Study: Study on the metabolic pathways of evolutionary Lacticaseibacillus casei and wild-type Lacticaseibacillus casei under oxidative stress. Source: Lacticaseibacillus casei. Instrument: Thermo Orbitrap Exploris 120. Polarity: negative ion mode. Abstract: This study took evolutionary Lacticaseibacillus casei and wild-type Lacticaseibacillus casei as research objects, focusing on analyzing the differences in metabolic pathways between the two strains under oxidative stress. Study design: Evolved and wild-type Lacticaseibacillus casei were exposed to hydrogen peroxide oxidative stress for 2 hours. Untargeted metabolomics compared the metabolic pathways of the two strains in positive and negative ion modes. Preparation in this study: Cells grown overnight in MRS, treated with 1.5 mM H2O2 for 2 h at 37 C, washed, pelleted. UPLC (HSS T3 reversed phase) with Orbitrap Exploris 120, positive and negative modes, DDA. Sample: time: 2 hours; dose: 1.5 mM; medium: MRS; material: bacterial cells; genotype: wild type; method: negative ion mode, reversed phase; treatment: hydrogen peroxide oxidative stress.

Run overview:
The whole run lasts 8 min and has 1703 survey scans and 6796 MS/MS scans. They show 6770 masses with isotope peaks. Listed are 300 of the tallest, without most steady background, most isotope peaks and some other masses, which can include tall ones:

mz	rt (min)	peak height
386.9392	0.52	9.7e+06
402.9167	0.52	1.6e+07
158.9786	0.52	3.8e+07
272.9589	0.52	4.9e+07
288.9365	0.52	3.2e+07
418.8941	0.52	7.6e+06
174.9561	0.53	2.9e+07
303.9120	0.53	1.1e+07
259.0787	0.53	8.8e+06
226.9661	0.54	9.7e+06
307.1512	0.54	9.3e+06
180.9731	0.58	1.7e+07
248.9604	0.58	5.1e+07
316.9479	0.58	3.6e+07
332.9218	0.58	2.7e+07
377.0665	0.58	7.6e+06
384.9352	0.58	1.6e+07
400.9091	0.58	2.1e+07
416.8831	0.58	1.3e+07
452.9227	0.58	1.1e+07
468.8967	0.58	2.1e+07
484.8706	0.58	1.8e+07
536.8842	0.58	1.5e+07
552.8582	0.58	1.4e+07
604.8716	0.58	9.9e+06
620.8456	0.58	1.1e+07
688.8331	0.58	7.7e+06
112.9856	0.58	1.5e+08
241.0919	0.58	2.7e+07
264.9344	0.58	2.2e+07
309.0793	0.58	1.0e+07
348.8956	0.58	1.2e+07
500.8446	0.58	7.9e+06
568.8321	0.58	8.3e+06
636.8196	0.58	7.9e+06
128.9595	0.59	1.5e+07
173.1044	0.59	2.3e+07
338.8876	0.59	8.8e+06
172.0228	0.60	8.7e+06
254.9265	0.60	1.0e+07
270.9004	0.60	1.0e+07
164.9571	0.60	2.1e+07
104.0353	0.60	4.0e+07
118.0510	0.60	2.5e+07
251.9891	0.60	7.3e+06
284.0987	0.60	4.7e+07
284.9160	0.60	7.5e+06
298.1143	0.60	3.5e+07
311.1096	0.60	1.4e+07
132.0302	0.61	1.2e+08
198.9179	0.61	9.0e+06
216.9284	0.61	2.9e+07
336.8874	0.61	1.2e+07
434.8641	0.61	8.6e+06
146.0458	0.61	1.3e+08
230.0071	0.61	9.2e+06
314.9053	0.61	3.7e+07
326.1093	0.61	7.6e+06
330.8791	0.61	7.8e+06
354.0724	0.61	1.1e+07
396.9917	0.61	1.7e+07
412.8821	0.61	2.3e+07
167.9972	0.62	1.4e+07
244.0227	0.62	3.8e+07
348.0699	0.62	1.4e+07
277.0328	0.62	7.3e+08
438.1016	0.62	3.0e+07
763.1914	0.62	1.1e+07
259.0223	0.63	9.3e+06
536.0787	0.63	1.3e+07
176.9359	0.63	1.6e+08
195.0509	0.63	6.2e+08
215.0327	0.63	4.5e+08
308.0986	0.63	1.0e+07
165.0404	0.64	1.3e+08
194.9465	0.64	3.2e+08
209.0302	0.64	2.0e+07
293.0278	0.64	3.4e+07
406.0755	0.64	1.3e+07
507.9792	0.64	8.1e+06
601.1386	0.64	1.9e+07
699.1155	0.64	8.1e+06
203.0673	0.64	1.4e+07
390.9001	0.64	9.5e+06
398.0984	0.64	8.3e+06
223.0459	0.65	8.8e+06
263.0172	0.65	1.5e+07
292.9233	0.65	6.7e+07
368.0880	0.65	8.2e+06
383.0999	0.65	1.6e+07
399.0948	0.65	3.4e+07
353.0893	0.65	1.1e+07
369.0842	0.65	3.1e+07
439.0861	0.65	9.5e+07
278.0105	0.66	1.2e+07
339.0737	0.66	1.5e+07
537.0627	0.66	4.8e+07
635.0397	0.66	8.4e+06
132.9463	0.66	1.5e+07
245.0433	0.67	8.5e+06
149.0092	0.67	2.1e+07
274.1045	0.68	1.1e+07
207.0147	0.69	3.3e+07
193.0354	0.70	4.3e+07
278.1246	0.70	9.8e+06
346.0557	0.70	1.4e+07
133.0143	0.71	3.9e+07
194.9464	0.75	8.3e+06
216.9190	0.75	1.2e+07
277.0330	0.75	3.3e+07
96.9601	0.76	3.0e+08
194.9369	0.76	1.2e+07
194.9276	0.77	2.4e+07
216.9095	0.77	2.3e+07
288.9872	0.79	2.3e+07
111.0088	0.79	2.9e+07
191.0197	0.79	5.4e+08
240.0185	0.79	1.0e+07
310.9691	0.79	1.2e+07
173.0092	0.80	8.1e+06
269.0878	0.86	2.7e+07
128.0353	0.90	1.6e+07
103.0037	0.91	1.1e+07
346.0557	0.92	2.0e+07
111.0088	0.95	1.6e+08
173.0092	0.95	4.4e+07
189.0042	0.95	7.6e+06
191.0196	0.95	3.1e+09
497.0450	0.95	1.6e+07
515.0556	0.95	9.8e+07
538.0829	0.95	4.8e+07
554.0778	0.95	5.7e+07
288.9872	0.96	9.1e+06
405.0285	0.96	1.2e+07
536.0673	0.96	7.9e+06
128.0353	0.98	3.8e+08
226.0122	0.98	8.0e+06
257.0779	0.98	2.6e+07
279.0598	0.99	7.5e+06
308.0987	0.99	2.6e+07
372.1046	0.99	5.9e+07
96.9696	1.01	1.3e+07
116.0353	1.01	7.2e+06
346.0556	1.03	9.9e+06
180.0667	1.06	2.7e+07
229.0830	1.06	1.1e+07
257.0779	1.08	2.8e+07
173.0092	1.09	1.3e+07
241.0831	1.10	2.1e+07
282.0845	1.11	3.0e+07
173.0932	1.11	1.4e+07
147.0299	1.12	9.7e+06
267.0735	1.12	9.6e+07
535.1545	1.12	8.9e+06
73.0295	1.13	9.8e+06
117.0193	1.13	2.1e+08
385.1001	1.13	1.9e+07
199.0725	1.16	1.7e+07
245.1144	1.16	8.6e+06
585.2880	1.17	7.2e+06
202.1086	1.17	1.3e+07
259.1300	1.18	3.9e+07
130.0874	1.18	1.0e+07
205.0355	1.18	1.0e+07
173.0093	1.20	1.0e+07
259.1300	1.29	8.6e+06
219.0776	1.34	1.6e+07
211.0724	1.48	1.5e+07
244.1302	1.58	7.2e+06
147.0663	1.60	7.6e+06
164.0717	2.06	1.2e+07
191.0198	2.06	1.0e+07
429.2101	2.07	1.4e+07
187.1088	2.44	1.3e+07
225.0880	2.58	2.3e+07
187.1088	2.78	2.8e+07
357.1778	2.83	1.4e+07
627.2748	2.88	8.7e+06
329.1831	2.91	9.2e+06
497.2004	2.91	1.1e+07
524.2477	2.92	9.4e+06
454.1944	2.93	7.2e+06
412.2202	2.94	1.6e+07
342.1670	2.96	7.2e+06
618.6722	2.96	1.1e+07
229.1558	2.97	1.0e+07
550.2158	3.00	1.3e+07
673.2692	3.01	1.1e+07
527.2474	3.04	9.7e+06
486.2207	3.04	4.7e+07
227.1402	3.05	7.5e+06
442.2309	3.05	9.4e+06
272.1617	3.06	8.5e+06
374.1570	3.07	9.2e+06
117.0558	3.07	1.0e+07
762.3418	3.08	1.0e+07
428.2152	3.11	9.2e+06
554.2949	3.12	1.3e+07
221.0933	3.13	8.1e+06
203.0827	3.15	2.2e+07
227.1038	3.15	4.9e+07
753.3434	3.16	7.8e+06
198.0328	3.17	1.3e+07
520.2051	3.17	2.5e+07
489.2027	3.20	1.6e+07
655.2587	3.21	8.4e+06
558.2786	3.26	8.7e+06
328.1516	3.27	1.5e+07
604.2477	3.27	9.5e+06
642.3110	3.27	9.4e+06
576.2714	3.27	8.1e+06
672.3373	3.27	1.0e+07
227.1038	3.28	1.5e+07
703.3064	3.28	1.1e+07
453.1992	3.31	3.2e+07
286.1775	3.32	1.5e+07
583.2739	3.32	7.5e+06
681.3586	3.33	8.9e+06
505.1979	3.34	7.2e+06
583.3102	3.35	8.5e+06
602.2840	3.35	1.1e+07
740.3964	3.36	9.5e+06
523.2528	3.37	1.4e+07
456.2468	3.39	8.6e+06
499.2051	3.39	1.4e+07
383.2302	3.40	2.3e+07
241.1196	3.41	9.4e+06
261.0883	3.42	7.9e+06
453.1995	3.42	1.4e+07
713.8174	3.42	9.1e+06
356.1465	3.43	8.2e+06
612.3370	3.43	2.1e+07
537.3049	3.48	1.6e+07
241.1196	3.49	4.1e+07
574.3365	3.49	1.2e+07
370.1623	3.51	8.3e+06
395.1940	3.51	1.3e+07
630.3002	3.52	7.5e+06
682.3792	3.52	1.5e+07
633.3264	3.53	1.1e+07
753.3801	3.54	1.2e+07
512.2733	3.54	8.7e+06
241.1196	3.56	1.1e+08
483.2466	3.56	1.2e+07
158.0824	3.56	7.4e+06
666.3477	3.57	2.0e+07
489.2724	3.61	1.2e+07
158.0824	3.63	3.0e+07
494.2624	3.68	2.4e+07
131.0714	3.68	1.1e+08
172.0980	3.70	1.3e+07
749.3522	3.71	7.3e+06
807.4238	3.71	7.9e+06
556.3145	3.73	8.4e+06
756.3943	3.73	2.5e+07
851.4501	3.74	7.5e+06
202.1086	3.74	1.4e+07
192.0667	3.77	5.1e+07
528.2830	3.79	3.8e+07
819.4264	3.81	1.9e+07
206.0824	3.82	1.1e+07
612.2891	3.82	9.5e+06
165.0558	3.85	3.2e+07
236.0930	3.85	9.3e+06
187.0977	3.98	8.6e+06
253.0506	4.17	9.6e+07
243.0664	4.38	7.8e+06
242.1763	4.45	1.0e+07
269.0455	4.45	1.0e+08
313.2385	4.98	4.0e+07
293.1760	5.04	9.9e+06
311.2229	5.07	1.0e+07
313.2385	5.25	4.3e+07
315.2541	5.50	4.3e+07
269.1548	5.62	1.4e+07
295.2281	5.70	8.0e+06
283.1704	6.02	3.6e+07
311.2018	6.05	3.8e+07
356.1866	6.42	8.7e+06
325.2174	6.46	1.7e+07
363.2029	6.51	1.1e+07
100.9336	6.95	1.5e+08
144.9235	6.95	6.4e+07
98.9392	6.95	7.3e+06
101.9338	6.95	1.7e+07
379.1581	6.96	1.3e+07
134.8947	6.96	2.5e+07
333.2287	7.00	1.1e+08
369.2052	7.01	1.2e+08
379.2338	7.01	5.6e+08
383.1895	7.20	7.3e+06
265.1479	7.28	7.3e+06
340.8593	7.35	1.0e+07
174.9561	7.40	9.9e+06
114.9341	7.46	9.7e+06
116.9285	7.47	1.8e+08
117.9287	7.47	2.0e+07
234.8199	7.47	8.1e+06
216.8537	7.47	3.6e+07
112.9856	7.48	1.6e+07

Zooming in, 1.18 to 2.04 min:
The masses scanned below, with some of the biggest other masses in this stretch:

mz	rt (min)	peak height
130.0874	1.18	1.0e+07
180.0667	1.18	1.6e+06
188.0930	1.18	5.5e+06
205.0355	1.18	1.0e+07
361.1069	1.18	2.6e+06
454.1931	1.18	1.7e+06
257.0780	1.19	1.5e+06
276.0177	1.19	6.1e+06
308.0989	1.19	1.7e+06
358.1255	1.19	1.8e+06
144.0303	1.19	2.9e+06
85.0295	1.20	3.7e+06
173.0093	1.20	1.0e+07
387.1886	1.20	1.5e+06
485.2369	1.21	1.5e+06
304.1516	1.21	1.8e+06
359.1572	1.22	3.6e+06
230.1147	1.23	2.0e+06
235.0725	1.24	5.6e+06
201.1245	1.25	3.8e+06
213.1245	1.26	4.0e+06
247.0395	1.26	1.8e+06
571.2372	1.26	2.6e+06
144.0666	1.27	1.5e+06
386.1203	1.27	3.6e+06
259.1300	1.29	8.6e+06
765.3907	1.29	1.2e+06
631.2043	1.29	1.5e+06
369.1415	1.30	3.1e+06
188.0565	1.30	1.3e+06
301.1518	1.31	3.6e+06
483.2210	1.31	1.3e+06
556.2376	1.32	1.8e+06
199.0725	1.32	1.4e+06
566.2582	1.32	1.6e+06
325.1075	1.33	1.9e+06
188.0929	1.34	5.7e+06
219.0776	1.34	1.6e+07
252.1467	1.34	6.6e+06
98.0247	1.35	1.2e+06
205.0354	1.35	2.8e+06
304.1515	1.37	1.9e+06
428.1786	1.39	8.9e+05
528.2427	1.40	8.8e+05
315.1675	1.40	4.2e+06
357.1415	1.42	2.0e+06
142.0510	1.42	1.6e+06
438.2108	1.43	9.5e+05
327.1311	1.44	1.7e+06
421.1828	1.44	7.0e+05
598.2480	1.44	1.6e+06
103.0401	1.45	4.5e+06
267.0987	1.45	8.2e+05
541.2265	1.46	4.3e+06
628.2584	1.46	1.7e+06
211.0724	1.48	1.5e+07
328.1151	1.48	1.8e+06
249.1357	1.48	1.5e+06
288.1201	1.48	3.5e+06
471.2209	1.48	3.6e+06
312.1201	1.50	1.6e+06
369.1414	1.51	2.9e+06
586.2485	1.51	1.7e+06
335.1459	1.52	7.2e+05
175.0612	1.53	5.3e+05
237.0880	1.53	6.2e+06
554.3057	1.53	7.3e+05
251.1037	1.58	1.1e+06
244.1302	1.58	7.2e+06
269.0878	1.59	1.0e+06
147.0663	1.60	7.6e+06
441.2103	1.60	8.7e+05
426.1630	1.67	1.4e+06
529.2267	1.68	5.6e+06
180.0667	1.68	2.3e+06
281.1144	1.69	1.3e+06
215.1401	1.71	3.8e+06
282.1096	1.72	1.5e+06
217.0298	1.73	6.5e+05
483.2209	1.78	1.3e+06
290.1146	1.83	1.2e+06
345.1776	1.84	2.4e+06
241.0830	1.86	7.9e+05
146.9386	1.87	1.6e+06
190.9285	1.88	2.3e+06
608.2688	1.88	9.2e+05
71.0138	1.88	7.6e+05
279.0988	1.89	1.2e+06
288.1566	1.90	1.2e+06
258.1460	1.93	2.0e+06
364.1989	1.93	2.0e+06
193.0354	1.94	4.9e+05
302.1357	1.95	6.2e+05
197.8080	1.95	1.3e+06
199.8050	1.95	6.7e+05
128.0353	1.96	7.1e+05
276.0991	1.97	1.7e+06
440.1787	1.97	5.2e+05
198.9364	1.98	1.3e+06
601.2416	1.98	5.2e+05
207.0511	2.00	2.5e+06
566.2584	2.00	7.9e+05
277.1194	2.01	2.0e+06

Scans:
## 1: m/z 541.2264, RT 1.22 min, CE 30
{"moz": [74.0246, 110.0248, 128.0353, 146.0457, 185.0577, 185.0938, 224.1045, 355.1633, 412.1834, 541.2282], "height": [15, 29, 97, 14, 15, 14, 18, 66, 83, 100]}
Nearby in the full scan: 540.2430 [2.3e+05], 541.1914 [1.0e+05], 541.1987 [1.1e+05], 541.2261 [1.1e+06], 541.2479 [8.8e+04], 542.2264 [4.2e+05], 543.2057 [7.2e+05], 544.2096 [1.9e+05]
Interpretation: Ion formula C22H33N6O10-; adduct and structure open.
Peak assignments:
- 74.0246 C2H4NO2-
- 110.0248 C5H4NO2-
- 128.0353 C5H6NO3-
- 146.0457 C5H8NO4-
- 185.0938 C8H13N2O3-
- 224.1045 C10H14N3O3-
- 412.1834 C17H26N5O7-
- 541.2282 C22H33N6O10- precursor

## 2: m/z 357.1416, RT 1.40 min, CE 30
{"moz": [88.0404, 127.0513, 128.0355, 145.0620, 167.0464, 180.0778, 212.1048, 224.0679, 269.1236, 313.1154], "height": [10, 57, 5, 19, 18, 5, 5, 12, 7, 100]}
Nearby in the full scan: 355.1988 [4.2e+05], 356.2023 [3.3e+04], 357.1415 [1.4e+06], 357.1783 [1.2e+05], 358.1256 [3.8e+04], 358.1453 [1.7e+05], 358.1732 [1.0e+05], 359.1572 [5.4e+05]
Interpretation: Likely formula C14H22N4O7 ([M-H]-, ion C14H21N4O7-).
Chance of each structure for C14H22N4O7 [M-H]-:
- CC(NC(=O)C(NC(=O)CNC(=O)C1CCC(=O)N1)C(C)O)C(=O)O (in silico) 0.14
- CC(NC(=O)CNC(=O)C(NC(=O)C1CCC(=O)N1)C(C)O)C(=O)O (in silico) 0.03
- none of these 0.83
Peak assignments:
- 88.0404 C3H6NO2-
- 127.0513 C5H7N2O2-
- 128.0355 C5H6NO3-
- 145.0620 C5H9N2O3-
- 167.0464 C7H7N2O3-
- 180.0778 C8H10N3O2-
- 212.1048 C9H14N3O3-
- 224.0679 C9H10N3O4-
- 313.1154 C12H17N4O6- (C2H4O lost)

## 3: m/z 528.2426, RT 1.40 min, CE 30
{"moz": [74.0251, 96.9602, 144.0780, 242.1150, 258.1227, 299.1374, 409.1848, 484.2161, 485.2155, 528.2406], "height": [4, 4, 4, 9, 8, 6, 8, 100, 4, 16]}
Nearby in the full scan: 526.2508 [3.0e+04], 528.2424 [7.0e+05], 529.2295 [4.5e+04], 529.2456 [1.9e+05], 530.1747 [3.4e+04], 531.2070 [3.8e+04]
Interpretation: Likely formula C21H35N7O9 ([M-H]-, ion C21H34N7O9-).
Peak assignments:
- 242.1150 C10H16N3O4-
- 409.1848 C17H25N6O6-
- 484.2161 C19H30N7O8- (C2H4O lost)
- 528.2406 C21H34N7O9- precursor

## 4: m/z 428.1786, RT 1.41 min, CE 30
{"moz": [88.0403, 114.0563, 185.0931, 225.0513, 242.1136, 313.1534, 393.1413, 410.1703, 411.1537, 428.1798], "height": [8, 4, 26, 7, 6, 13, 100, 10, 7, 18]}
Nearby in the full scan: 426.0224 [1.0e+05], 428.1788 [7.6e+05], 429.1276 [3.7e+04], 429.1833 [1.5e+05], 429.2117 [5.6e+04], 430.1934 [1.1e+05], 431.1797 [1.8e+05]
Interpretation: Likely formula C17H27N5O8 ([M-H]-, ion C17H26N5O8-).
Chance of each structure for C17H27N5O8 [M-H]-:
- CC(NC(=O)C1CCCN1C(=O)CNC(=O)C(C)NC(=O)C(N)CC(=O)O)C(=O)O (in silico) 0.12
- none of these 0.88
Peak assignments:
- 88.0403 C3H6NO2-
- 114.0563 C5H8NO2-
- 185.0931 C8H13N2O3-
- 225.0513 C9H9N2O5-
- 313.1534 C15H23NO6-•
- 393.1413 C17H21N4O7- (H2O + NH3 lost)
- 428.1798 C17H26N5O8- precursor

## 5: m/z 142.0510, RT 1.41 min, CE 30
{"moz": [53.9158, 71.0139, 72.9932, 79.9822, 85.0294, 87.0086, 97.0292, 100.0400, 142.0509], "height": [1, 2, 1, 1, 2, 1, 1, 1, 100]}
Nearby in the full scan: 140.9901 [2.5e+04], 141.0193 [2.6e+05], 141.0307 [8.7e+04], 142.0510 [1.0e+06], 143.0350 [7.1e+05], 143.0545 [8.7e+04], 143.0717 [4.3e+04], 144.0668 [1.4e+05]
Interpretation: Likely formula C6H9NO3 ([M-H]-, ion C6H8NO3-).
Chance of each structure for C6H9NO3 [M-H]-:
- 5-cyano-2-hydroxypentanoic acid, N#CCCCC(O)C(=O)O 0.15
- none of these 0.85
Peak assignments:
- 71.0139 C3H3O2- (C3H5NO lost)
- 72.9932 C2HO3- (C4H7N lost)
- 85.0294 C4H5O2- (C2H3NO lost)
- 87.0086 C3H3O3- (C3H5N lost)
- 97.0292 C5H5O2- (CH3NO lost)
- 100.0400 C4H6NO2- (C2H2O lost)
- 142.0509 C6H8NO3- precursor

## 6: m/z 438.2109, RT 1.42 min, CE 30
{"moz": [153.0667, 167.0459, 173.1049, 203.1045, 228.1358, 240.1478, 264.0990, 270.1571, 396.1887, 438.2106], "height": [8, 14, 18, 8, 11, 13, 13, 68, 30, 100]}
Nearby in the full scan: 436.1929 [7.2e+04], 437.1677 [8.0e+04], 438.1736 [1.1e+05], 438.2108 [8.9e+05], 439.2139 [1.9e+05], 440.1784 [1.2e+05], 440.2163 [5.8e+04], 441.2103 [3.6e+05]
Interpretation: Ion formula C18H28N7O6-; adduct and structure open.
Peak assignments:
- 153.0667 C7H9N2O2-
- 167.0459 C7H7N2O3-
- 173.1049 C6H13N4O2-
- 228.1358 C10H18N3O3-
- 240.1478 C12H20N2O3-•
- 264.0990 C12H14N3O4-
- 270.1571 C11H20N5O3-
- 396.1887 C17H26N5O6- (CH2N2 lost)
- 438.2106 C18H28N7O6- precursor

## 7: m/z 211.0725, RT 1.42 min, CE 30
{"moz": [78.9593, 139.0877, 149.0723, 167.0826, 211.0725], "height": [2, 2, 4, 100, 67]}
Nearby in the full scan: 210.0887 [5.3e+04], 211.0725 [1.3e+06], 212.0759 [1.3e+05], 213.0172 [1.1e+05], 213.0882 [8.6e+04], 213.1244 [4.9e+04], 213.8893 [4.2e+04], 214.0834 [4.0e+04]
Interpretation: Likely formula C9H12N2O4 ([M-H]-, ion C9H11N2O4-).
Peak assignments:
- 167.0826 C8H11N2O2- (CO2 lost)
- 211.0725 C9H11N2O4- precursor

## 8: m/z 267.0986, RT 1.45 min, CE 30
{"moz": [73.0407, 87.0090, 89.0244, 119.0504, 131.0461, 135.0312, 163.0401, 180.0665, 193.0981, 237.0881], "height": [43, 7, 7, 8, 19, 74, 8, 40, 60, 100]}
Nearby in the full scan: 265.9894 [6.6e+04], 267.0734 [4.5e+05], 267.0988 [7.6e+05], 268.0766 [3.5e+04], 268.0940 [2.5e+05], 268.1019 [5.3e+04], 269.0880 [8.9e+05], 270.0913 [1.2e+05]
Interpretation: Ion formula C12H15N2O5-; adduct and structure open. Possibly formed in the source.
Peak assignments:
- 73.0407 C2H5N2O-
- 87.0090 C3H3O3-
- 89.0244 C3H5O3-
- 119.0504 C8H7O-
- 131.0461 C4H7N2O3-
- 163.0401 C9H7O3-
- 180.0665 C9H10NO3- (C3H5NO2 lost)
- 193.0981 C10H13N2O2- (C2H2O3 lost)
- 237.0881 C11H13N2O4- (CH2O lost)

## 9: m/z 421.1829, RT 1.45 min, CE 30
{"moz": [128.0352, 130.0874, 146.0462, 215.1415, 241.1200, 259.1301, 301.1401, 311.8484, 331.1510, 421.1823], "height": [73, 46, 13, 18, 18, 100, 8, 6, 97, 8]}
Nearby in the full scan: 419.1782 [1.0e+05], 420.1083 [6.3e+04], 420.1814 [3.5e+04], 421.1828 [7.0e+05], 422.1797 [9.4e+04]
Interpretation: Likely formula C17H30N2O10 ([M-H]-, ion C17H29N2O10-).
Chance of each structure for C17H30N2O10 [M-H]-:
- N-Fructosyl isoleucylglutamate, CCC(C)C(NCC1(O)OCC(O)C(O)C1O)C(=O)NC(CCC(=O)O)C(=O)O 0.09
- CC(C)CC(NCC(=O)C(O)C(O)C(O)CO)C(=O)NC(CCC(=O)O)C(=O)O (in silico) 0.06
- CCC(C)C(NCC(=O)C(O)C(O)C(O)CO)C(=O)NC(CCC(=O)O)C(=O)O (in silico) 0.04
- CCC(C)C(NC1(CO)OCC(O)C(O)C1O)C(=O)NC(CCC(=O)O)C(=O)O 0.04
- none of these 0.77
Peak assignments:
- 128.0352 C5H6NO3-
- 130.0874 C6H12NO2-
- 146.0462 C5H8NO4-
- 241.1200 C11H17N2O4-
- 259.1301 C11H19N2O5-
- 301.1401 C13H21N2O6-
- 331.1510 C14H23N2O7- (C3H6O3 lost)
- 421.1823 C17H29N2O10- precursor

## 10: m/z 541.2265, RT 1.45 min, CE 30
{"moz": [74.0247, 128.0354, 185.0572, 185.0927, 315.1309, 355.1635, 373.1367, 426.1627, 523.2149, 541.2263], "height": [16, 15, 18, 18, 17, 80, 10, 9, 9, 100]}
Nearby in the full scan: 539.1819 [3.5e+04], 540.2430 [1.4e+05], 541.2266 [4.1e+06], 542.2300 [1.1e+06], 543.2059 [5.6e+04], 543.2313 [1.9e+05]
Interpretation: Ion formula C22H33N6O10-; adduct and structure open.
Peak assignments:
- 74.0247 C2H4NO2-
- 128.0354 C5H6NO3-
- 185.0927 C8H13N2O3-
- 315.1309 C12H19N4O6-
- 355.1635 C17H25NO7-•
- 373.1367 C14H21N4O8-
- 426.1627 C17H24N5O8-
- 523.2149 C22H31N6O9- (H2O lost)
- 541.2263 C22H33N6O10- precursor

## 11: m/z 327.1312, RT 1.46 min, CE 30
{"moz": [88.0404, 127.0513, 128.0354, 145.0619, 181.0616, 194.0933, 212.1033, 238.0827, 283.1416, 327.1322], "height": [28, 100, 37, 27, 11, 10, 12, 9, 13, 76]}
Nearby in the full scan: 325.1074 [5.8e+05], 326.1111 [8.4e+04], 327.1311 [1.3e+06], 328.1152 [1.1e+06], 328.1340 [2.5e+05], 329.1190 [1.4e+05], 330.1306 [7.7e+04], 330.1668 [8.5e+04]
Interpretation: Likely formula C13H20N4O6 ([M-H]-, ion C13H19N4O6-).
Peak assignments:
- 88.0404 C3H6NO2-
- 127.0513 C5H7N2O2-
- 128.0354 C5H6NO3-
- 145.0619 C5H9N2O3-
- 181.0616 C8H9N2O3-
- 194.0933 C9H12N3O2-
- 212.1033 C9H14N3O3-
- 238.0827 C10H12N3O4- (C3H7NO2 lost)
- 283.1416 C12H19N4O4- (CO2 lost)
- 327.1322 C13H19N4O6- precursor

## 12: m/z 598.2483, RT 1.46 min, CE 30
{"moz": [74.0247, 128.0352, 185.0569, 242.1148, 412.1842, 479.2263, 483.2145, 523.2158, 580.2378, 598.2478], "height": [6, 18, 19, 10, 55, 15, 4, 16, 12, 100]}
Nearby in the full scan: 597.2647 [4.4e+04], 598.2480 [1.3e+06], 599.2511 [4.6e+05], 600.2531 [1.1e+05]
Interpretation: Likely formula C24H37N7O11 ([M-H]-, ion C24H36N7O11-).
Peak assignments:
- 74.0247 C2H4NO2-
- 128.0352 C5H6NO3-
- 185.0569 C7H9N2O4-
- 242.1148 C10H16N3O4-
- 412.1842 C17H26N5O7-
- 479.2263 C21H31N6O7-
- 523.2158 C22H31N6O9- (C2H5NO2 lost)
- 580.2378 C24H34N7O10- (H2O lost)
- 598.2478 C24H36N7O11- precursor

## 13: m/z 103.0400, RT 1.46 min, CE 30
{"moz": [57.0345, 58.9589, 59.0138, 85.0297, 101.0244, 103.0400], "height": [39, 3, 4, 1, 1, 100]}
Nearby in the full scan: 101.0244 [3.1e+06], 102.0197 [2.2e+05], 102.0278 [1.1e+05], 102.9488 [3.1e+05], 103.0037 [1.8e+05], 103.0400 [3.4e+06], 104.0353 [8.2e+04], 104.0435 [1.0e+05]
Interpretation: Ion formula C4H7O3-; adduct and structure open.
Peak assignments:
- 57.0345 C3H5O- (CH2O2 lost)
- 59.0138 C2H3O2- (C2H4O lost)
- 103.0400 C4H7O3- precursor

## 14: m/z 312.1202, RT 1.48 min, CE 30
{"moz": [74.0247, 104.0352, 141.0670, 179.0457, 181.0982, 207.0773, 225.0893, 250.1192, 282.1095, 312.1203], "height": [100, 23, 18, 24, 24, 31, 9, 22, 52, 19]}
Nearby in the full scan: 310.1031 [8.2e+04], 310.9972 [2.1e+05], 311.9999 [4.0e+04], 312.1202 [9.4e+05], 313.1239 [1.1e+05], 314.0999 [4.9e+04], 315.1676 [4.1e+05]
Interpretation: Likely formula C13H19N3O6 ([M-H]-, ion C13H18N3O6-).
Chance of each structure for C13H19N3O6 [M-H]-:
- O=C1CCC(C(=O)N2CCCC2C(=O)NC(CO)C(=O)O)N1 (in silico) 0.14
- O=C(CCC1NC(=O)C2CCCN2C1=O)NC(CO)C(=O)O (in silico) 0.06
- none of these 0.80
Peak assignments:
- 74.0247 C2H4NO2-
- 104.0352 C3H6NO3-
- 141.0670 C6H9N2O2-
- 179.0457 C8H7N2O3-
- 181.0982 C9H13N2O2-
- 207.0773 C10H11N2O3-
- 250.1192 C12H16N3O3- (CH2O3 lost)
- 282.1095 C12H16N3O5- (CH2O lost)
- 312.1203 C13H18N3O6- precursor

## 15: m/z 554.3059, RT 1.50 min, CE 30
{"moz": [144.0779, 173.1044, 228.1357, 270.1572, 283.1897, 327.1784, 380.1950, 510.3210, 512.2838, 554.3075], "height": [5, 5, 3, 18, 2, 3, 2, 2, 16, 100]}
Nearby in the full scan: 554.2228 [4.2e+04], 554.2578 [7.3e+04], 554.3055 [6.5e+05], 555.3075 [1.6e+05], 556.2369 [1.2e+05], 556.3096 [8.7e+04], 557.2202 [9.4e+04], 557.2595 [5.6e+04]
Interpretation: Likely formula C23H41N9O7 ([M-H]-, ion C23H40N9O7-).
Peak assignments:
- 144.0779 C5H10N3O2-
- 173.1044 C6H13N4O2-
- 228.1357 C10H18N3O3-
- 270.1572 C11H20N5O3-
- 283.1897 C12H23N6O2-
- 327.1784 C13H23N6O4-
- 512.2838 C22H38N7O7- (CH2N2 lost)
- 554.3075 C23H40N9O7- precursor

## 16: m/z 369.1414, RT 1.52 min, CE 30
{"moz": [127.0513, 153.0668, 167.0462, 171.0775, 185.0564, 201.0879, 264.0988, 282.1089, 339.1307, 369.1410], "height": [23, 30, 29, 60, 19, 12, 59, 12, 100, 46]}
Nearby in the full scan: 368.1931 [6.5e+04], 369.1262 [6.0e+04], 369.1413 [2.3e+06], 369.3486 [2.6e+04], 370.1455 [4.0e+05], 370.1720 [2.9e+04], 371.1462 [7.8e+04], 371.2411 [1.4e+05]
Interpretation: Likely formula C15H22N4O7 ([M-H]-, ion C15H21N4O7-).
Chance of each structure for C15H22N4O7 [M-H]-:
- O=C1CCC(C(=O)NCC(=O)N2CCCC2C(=O)NC(CO)C(=O)O)N1 (in silico) 0.22
- none of these 0.78
Peak assignments:
- 127.0513 C5H7N2O2-
- 153.0668 C7H9N2O2-
- 167.0462 C7H7N2O3-
- 171.0775 C7H11N2O3-
- 185.0564 C7H9N2O4-
- 201.0879 C8H13N2O4-
- 264.0988 C12H14N3O4-
- 282.1089 C12H16N3O5- (C3H5NO2 lost)
- 339.1307 C14H19N4O6- (CH2O lost)
- 369.1410 C15H21N4O7- precursor

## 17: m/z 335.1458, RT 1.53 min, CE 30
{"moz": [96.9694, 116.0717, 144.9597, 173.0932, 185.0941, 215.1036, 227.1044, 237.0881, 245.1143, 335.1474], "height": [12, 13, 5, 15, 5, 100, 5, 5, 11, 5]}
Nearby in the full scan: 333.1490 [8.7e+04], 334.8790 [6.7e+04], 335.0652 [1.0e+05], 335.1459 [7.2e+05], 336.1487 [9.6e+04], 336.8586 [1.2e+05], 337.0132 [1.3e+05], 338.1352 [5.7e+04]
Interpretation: Likely formula C13H24N2O8 ([M-H]-, ion C13H23N2O8-). Likely class: Carboxylic acids and derivatives.
Chance of each structure for C13H24N2O8 [M-H]-:
- CC(C)C(NC(=O)CNC(C=O)C(O)C(O)C(O)CO)C(=O)O (in silico) 0.09
- CC(C)C(NC(=O)CNC1OC(CO)C(O)C(O)C1O)C(=O)O (in silico) 0.03
- none of these 0.88
Peak assignments:
- 116.0717 C5H10NO2-
- 173.0932 C7H13N2O3-
- 185.0941 C8H13N2O3-
- 215.1036 C9H15N2O4-
- 227.1044 C10H15N2O4-
- 237.0881 C11H13N2O4-
- 245.1143 C10H17N2O5- (C3H6O3 lost)
- 335.1474 C13H23N2O8- precursor

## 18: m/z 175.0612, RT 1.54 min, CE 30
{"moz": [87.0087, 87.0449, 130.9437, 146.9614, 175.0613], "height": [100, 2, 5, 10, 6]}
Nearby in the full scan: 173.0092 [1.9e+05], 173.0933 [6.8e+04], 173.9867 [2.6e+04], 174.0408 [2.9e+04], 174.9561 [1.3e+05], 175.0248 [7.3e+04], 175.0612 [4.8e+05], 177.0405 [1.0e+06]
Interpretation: Ion formula C7H11O5-; adduct and structure open.
Peak assignments:
- 87.0087 C3H3O3- (C4H8O2 lost)
- 175.0613 C7H11O5- precursor

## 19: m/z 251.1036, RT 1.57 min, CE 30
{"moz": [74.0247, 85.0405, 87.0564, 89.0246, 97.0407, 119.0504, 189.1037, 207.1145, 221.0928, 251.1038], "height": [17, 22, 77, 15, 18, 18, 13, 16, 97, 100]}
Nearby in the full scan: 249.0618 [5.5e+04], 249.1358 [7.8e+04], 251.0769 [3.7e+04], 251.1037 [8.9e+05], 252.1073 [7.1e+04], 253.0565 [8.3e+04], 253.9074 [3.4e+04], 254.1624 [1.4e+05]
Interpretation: Likely formula C12H16N2O4 ([M-H]-, ion C12H15N2O4-). Likely class: Carboxylic acids and derivatives.
Chance of each structure for C12H16N2O4 [M-H]-:
- CC(N)C(=O)NC(Cc1ccc(O)cc1)C(=O)O 0.48
- H-Phe-Ser-OH, NC(Cc1ccccc1)C(=O)NC(CO)C(=O)O 0.07
- none of these 0.45
Peak assignments:
- 74.0247 C2H4NO2-
- 85.0405 C3H5N2O-
- 87.0564 C3H7N2O-
- 89.0246 C3H5O3-
- 97.0407 C4H5N2O-
- 119.0504 C8H7O-
- 189.1037 C11H13N2O- (CH2O3 lost)
- 207.1145 C11H15N2O2- (CO2 lost)
- 221.0928 C11H13N2O3- (CH2O lost)
- 251.1038 C12H15N2O4- precursor

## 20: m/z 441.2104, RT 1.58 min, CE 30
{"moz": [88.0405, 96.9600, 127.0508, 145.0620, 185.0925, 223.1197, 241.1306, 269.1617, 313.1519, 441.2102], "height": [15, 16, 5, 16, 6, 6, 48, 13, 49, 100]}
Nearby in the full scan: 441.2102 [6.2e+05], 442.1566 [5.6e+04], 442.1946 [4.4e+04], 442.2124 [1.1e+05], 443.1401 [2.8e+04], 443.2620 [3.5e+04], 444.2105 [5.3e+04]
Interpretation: Likely formula C18H30N6O7 ([M-H]-, ion C18H29N6O7-).
Chance of each structure for C18H30N6O7 [M-H]-:
- CC(N)C(=O)NCC(=O)N1CCCC1C(=O)NC(C)C(=O)NCC(=O)NC(C)C(=O)O (in silico) 0.06
- CC(NC(=O)CNC(=O)C(C)NC(=O)C1CCCN1C(=O)C(C)NC(=O)CN)C(=O)O (in silico) 0.04
- none of these 0.90
Peak assignments:
- 88.0405 C3H6NO2-
- 127.0508 C5H7N2O2-
- 145.0620 C5H9N2O3-
- 185.0925 C8H13N2O3-
- 241.1306 C10H17N4O3-
- 269.1617 C12H21N4O3-
- 313.1519 C13H21N4O5-
- 441.2102 C18H29N6O7- precursor

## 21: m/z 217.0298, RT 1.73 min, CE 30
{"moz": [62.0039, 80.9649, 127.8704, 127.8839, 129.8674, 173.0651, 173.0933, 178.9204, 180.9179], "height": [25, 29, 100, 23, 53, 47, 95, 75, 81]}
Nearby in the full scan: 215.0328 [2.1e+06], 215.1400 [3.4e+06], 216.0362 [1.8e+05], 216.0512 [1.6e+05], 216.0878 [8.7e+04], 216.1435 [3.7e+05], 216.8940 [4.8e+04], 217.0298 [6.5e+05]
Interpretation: Likely inorganic or metal-containing ion. A better scan would help confirm this.

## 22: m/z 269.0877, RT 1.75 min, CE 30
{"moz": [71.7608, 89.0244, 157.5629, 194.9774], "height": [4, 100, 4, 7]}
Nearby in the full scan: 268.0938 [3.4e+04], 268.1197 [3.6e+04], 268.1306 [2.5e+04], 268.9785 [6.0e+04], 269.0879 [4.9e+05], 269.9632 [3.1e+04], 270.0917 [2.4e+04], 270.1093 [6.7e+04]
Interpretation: Ion formula C9H17O9-; adduct and structure open.
Peak assignments:
- 89.0244 C3H5O3-

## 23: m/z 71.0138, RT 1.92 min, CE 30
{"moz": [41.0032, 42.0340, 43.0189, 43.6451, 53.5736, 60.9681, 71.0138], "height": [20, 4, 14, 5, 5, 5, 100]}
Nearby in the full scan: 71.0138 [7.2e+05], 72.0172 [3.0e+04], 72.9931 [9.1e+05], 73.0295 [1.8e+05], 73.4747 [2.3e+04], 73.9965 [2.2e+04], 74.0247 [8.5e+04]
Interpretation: Likely formula C3H4O2 ([M-H]-, ion C3H3O2-).
Chance of each structure for C3H4O2 [M-H]-:
- Acrylic acid, C=CC(=O)O 0.08
- cycloprop-2-ene-1,2-diol, OC1=CC1O 0.03
- 2-Hydroxyprop-2-enal, C=C(O)C=O 0.03
- none of these 0.86
Peak assignments:
- 41.0032 C2HO- (CH2O lost)
- 43.0189 C2H3O- (CO lost)
- 71.0138 C3H3O2- precursor

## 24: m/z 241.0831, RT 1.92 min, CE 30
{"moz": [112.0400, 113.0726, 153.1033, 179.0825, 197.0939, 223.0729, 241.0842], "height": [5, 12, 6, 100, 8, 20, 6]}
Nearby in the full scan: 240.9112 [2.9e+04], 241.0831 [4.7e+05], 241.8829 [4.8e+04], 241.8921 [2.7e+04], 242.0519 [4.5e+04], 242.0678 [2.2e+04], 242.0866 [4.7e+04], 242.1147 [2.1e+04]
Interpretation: Likely formula C10H14N2O5 ([M-H]-, ion C10H13N2O5-).
Chance of each structure for C10H14N2O5 [M-H]-:
- 2-(2-aminopent-4-ynoylamino)pentanedioic acid, C#CCC(N)C(=O)NC(CCC(=O)O)C(=O)O 0.21
- 2-(2,3-dihydro-1H-pyrrole-2-carbonylamino)pentanedioic acid, O=C(O)CCC(NC(=O)C1CC=CN1)C(=O)O (in silico) 0.12
- none of these 0.67
Peak assignments:
- 112.0400 C5H6NO2-
- 113.0726 C5H9N2O-
- 153.1033 C8H13N2O- (C2O4 lost)
- 179.0825 C9H11N2O2- (CH2O3 lost)
- 197.0939 C9H13N2O3- (CO2 lost)
- 223.0729 C10H11N2O4- (H2O lost)
- 241.0842 C10H13N2O5- precursor

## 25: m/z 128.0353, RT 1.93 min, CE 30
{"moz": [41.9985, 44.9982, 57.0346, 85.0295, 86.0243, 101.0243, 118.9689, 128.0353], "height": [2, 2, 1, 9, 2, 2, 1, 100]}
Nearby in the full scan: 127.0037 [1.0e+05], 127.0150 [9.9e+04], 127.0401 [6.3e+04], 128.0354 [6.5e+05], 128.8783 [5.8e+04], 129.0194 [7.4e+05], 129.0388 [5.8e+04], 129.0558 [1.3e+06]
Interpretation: Ion formula C5H6NO3-; adduct and structure open. Possibly formed in the source.
Peak assignments:
- 41.9985 CNO- (C4H6O2 lost)
- 44.9982 CHO2- (C4H5NO lost)
- 57.0346 C3H5O- (C2HNO2 lost)
- 85.0295 C4H5O2- (HNCO lost)
- 86.0243 C3H4NO2- (C2H2O lost)
- 101.0243 C4H5O3- (HCN lost)
- 128.0353 C5H6NO3- precursor

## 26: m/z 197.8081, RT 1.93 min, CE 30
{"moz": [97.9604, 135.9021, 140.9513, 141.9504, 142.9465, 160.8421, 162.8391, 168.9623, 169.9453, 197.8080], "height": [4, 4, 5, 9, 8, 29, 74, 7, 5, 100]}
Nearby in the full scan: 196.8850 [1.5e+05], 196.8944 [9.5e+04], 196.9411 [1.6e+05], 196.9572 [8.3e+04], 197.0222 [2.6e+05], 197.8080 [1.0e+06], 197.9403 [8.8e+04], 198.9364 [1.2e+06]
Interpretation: Likely inorganic or metal-containing ion.

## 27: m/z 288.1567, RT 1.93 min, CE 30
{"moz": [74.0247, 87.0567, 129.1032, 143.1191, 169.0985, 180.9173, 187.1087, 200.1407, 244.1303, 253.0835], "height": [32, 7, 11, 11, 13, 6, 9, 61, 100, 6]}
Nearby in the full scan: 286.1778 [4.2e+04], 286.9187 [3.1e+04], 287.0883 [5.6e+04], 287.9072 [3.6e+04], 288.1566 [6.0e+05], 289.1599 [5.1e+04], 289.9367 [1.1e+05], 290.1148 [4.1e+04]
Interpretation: Ion formula C12H22N3O5-; adduct and structure open.
Peak assignments:
- 74.0247 C2H4NO2-
- 87.0567 C3H7N2O-
- 129.1032 C6H13N2O-
- 143.1191 C7H15N2O-
- 169.0985 C8H13N2O2-
- 187.1087 C8H15N2O3-
- 200.1407 C9H18N3O2- (C3H4O3 lost)
- 244.1303 C10H18N3O4- (C2H4O lost)

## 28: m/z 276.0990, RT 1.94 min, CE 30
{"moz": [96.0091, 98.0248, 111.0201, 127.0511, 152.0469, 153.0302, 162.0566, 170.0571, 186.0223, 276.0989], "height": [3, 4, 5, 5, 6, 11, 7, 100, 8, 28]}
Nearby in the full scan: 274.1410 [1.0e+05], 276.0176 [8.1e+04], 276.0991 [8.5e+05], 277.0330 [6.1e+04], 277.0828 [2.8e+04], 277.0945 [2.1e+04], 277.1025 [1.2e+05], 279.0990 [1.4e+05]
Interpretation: Likely formula C13H15N3O4 ([M-H]-, ion C13H14N3O4-).
Chance of each structure for C13H15N3O4 [M-H]-:
- NC(=O)CC1NC(=O)C(Cc2ccc(O)cc2)NC1=O (in silico) 0.18
- O=C1CNC(=O)C(Cc2ccc(O)cc2)NC(=O)CN1 (in silico) 0.03
- none of these 0.79
Peak assignments:
- 111.0201 C4H3N2O2-
- 127.0511 C5H7N2O2-
- 152.0469 C6H6N3O2-
- 153.0302 C6H5N2O3-
- 162.0566 C9H8NO2-
- 170.0571 C6H8N3O3-
- 276.0989 C13H14N3O4- precursor

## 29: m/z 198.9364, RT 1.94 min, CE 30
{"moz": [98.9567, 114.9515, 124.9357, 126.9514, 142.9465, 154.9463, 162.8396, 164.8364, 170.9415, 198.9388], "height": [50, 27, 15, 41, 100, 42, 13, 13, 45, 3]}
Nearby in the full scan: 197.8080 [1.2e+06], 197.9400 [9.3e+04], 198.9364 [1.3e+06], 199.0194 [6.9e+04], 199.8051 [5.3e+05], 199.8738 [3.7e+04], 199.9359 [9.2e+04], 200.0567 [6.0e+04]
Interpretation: Likely inorganic or metal-containing ion.

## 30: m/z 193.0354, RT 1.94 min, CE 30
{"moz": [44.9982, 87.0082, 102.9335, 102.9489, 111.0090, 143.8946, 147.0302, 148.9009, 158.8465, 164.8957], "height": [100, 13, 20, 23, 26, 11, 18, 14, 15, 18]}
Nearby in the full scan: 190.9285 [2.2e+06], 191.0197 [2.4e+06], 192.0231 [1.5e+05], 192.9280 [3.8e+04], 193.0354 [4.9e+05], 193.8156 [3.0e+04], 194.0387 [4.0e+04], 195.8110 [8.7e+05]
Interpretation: Ion formula C6H9O7-; adduct and structure open.
Peak assignments:
- 44.9982 CHO2-
- 87.0082 C3H3O3-
- 111.0090 C5H3O3-
- 147.0302 C5H7O5- (CH2O2 lost)

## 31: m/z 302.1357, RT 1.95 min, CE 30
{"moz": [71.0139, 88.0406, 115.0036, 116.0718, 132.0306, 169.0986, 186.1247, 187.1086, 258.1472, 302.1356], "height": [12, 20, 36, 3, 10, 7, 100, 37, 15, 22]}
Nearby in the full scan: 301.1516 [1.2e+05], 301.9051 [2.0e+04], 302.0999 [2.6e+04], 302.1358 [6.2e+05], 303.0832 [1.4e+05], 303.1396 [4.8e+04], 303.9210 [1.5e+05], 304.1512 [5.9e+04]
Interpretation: Ion formula C12H20N3O6-; adduct and structure open.
Peak assignments:
- 71.0139 C3H3O2-
- 88.0406 C3H6NO2-
- 115.0036 C4H3O4-
- 132.0306 C4H6NO4-
- 169.0986 C8H13N2O2-
- 186.1247 C8H16N3O2-
- 187.1086 C8H15N2O3-
- 302.1356 C12H20N3O6- precursor

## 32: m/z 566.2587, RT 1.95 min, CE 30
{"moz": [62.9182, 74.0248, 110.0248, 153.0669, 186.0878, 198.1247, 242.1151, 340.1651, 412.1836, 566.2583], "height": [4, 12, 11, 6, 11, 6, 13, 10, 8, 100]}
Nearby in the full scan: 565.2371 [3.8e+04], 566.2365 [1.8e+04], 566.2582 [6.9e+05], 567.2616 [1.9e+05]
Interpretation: Likely formula C24H37N7O9 ([M-H]-, ion C24H36N7O9-).
Chance of each structure for C24H37N7O9 [M-H]-:
- CC(NC(=O)C1CCCN1C(=O)CNC(=O)C1CC(O)CN1C(=O)CNC(=O)C1CCCN1)C(=O)NCC(=O)O (in silico) 0.10
- none of these 0.90
Peak assignments:
- 74.0248 C2H4NO2-
- 110.0248 C5H4NO2-
- 153.0669 C7H9N2O2-
- 186.0878 C7H12N3O3-
- 198.1247 C9H16N3O2-
- 340.1651 C17H20N6O2-•
- 412.1836 C17H26N5O7-
- 566.2583 C24H36N7O9- precursor

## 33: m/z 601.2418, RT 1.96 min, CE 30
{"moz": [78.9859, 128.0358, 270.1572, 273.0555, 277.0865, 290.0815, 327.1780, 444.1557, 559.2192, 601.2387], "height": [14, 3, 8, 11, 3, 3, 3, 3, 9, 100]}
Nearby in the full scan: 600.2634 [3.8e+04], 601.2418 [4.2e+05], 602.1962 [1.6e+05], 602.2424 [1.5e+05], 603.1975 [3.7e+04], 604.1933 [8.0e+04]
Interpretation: Fragments with one fitting formula: 128.0358 C5H6NO3-.

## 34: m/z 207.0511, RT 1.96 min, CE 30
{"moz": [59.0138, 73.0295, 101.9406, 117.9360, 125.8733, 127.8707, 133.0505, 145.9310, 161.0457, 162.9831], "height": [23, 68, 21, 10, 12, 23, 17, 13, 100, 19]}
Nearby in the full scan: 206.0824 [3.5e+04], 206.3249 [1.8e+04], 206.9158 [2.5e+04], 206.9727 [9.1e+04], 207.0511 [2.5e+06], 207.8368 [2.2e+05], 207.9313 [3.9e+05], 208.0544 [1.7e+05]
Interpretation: Ion formula C7H11O7-; adduct and structure open.
Peak assignments:
- 59.0138 C2H3O2-
- 73.0295 C3H5O2-
- 133.0505 C5H9O4- (C2H2O3 lost)
- 161.0457 C6H9O5- (CH2O2 lost)

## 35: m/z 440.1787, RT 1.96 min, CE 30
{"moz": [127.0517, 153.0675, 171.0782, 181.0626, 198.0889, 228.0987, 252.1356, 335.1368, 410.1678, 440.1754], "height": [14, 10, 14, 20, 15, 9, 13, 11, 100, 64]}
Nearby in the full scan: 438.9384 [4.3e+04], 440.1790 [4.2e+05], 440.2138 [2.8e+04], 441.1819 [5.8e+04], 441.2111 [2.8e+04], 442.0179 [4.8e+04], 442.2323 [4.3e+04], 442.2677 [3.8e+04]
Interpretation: Mass differences fit CH2O to 410.1678. Fragments with one fitting formula: 127.0517 C5H7N2O2-.

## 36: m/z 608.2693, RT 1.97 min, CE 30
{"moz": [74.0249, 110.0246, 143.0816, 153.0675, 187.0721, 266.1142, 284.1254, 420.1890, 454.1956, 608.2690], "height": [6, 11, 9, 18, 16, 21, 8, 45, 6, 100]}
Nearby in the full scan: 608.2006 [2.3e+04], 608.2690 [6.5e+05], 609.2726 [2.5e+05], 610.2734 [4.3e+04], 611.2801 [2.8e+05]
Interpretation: Ion formula C26H38N7O10-; adduct and structure open.
Peak assignments:
- 74.0249 C2H4NO2-
- 110.0246 C5H4NO2-
- 153.0675 C7H9N2O2-
- 187.0721 C7H11N2O4-
- 266.1142 C12H16N3O4-
- 284.1254 C12H18N3O5-
- 420.1890 C19H26N5O6-
- 608.2690 C26H38N7O10- precursor

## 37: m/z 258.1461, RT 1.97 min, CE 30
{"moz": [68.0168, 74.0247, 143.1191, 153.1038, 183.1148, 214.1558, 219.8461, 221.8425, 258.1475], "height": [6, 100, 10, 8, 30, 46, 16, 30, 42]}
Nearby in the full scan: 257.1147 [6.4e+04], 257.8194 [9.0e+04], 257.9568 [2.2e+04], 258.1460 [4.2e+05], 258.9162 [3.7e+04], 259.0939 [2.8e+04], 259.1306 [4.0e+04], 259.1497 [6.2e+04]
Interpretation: Ion formula C11H20N3O4-; adduct and structure open.
Peak assignments:
- 74.0247 C2H4NO2-
- 143.1191 C7H15N2O-
- 153.1038 C8H13N2O-
- 183.1148 C9H15N2O2- (C2H5NO2 lost)
- 214.1558 C10H20N3O2- (CO2 lost)
- 258.1475 C11H20N3O4- precursor

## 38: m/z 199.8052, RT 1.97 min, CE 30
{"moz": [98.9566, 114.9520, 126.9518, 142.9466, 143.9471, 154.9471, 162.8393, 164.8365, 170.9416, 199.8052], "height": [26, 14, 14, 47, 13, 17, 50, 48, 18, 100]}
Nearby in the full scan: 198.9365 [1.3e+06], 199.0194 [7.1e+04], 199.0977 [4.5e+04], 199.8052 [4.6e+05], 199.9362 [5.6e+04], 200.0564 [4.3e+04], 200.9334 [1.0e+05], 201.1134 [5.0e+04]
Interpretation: Likely inorganic or metal-containing ion.

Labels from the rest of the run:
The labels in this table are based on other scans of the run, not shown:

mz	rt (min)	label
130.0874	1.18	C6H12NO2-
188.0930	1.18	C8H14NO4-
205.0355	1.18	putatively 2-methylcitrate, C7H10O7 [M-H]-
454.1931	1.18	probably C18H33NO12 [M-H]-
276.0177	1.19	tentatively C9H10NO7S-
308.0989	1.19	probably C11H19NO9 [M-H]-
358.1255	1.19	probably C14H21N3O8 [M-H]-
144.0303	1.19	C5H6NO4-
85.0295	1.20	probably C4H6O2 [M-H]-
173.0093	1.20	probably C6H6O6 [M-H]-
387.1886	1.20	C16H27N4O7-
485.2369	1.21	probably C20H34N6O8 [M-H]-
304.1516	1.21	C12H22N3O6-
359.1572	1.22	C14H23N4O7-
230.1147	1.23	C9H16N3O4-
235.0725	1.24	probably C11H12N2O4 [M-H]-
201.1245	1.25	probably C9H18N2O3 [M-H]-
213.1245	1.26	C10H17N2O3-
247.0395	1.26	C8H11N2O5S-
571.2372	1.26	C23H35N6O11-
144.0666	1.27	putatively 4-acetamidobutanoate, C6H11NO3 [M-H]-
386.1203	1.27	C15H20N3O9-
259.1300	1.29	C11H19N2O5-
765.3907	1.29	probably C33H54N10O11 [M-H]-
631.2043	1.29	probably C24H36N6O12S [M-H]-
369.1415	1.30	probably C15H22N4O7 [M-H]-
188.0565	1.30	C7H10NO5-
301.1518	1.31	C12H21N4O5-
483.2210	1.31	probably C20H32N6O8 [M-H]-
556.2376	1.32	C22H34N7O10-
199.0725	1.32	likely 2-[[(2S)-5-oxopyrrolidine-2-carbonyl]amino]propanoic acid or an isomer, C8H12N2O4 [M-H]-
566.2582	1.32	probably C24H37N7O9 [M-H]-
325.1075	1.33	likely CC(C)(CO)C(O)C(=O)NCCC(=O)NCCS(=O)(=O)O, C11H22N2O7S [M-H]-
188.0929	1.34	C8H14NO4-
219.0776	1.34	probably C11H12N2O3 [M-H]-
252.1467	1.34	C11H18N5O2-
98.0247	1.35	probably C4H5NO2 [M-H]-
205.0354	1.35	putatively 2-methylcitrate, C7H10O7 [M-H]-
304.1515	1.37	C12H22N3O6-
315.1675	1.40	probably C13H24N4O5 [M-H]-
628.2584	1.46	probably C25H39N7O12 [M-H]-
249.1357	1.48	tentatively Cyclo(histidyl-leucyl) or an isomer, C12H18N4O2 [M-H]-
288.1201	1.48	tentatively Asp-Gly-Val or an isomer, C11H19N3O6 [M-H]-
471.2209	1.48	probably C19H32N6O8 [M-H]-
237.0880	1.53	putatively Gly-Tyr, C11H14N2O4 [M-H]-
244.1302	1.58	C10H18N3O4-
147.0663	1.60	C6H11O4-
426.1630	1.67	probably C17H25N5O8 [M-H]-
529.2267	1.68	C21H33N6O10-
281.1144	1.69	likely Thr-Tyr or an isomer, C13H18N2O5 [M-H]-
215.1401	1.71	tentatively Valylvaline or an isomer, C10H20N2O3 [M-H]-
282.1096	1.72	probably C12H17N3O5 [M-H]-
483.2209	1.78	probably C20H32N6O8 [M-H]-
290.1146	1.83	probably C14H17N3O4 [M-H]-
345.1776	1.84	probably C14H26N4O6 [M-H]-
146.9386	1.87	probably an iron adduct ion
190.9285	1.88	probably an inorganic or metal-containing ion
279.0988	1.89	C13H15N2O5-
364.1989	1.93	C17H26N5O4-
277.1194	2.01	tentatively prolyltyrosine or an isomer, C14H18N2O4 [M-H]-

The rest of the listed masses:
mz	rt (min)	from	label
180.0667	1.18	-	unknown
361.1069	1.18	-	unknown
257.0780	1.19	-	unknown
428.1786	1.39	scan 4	probably C17H27N5O8 [M-H]-
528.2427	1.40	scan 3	probably C21H35N7O9 [M-H]-
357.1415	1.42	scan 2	probably C14H22N4O7 [M-H]-
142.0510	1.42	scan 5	probably C6H9NO3 [M-H]-
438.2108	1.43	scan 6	C18H28N7O6-
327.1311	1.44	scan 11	probably C13H20N4O6 [M-H]-
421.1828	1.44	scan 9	probably C17H30N2O10 [M-H]-
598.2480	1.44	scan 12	probably C24H37N7O11 [M-H]-
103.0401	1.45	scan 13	C4H7O3-
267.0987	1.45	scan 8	C12H15N2O5-
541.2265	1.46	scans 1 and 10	C22H33N6O10-
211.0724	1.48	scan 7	probably C9H12N2O4 [M-H]-
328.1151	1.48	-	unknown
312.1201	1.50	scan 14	probably C13H19N3O6 [M-H]-
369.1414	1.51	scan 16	probably C15H22N4O7 [M-H]-
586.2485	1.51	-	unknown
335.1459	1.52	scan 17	probably C13H24N2O8 [M-H]-
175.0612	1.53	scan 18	C7H11O5-
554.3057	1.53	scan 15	probably C23H41N9O7 [M-H]-
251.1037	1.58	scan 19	probably C12H16N2O4 [M-H]-
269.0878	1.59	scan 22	C9H17O9-
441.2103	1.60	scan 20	probably C18H30N6O7 [M-H]-
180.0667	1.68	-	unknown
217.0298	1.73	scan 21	probably an inorganic or metal-containing ion
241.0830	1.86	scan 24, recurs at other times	probably C10H14N2O5 [M-H]- (perhaps background, or a peak's tail)
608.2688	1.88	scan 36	C26H38N7O10-
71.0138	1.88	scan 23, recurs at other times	probably C3H4O2 [M-H]- (perhaps background, or a peak's tail)
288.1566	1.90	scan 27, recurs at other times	C12H22N3O5- (perhaps background, or a peak's tail)
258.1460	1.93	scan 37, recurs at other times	C11H20N3O4- (perhaps background, or a peak's tail)
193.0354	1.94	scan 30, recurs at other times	C6H9O7- (perhaps background, or a peak's tail)
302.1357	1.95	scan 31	C12H20N3O6-
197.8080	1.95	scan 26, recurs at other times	probably an inorganic or metal-containing ion (perhaps background, or a peak's tail)
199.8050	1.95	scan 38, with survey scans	probably an isotope peak of 197.8080
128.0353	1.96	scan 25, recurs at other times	C5H6NO3- (perhaps background, or a peak's tail)
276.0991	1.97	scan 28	probably C13H15N3O4 [M-H]-
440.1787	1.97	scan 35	unknown
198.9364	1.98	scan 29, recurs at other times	probably an inorganic or metal-containing ion (perhaps background, or a peak's tail)
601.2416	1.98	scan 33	unknown
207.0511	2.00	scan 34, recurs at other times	C7H11O7- (perhaps background, or a peak's tail)
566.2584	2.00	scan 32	probably C24H37N7O9 [M-H]-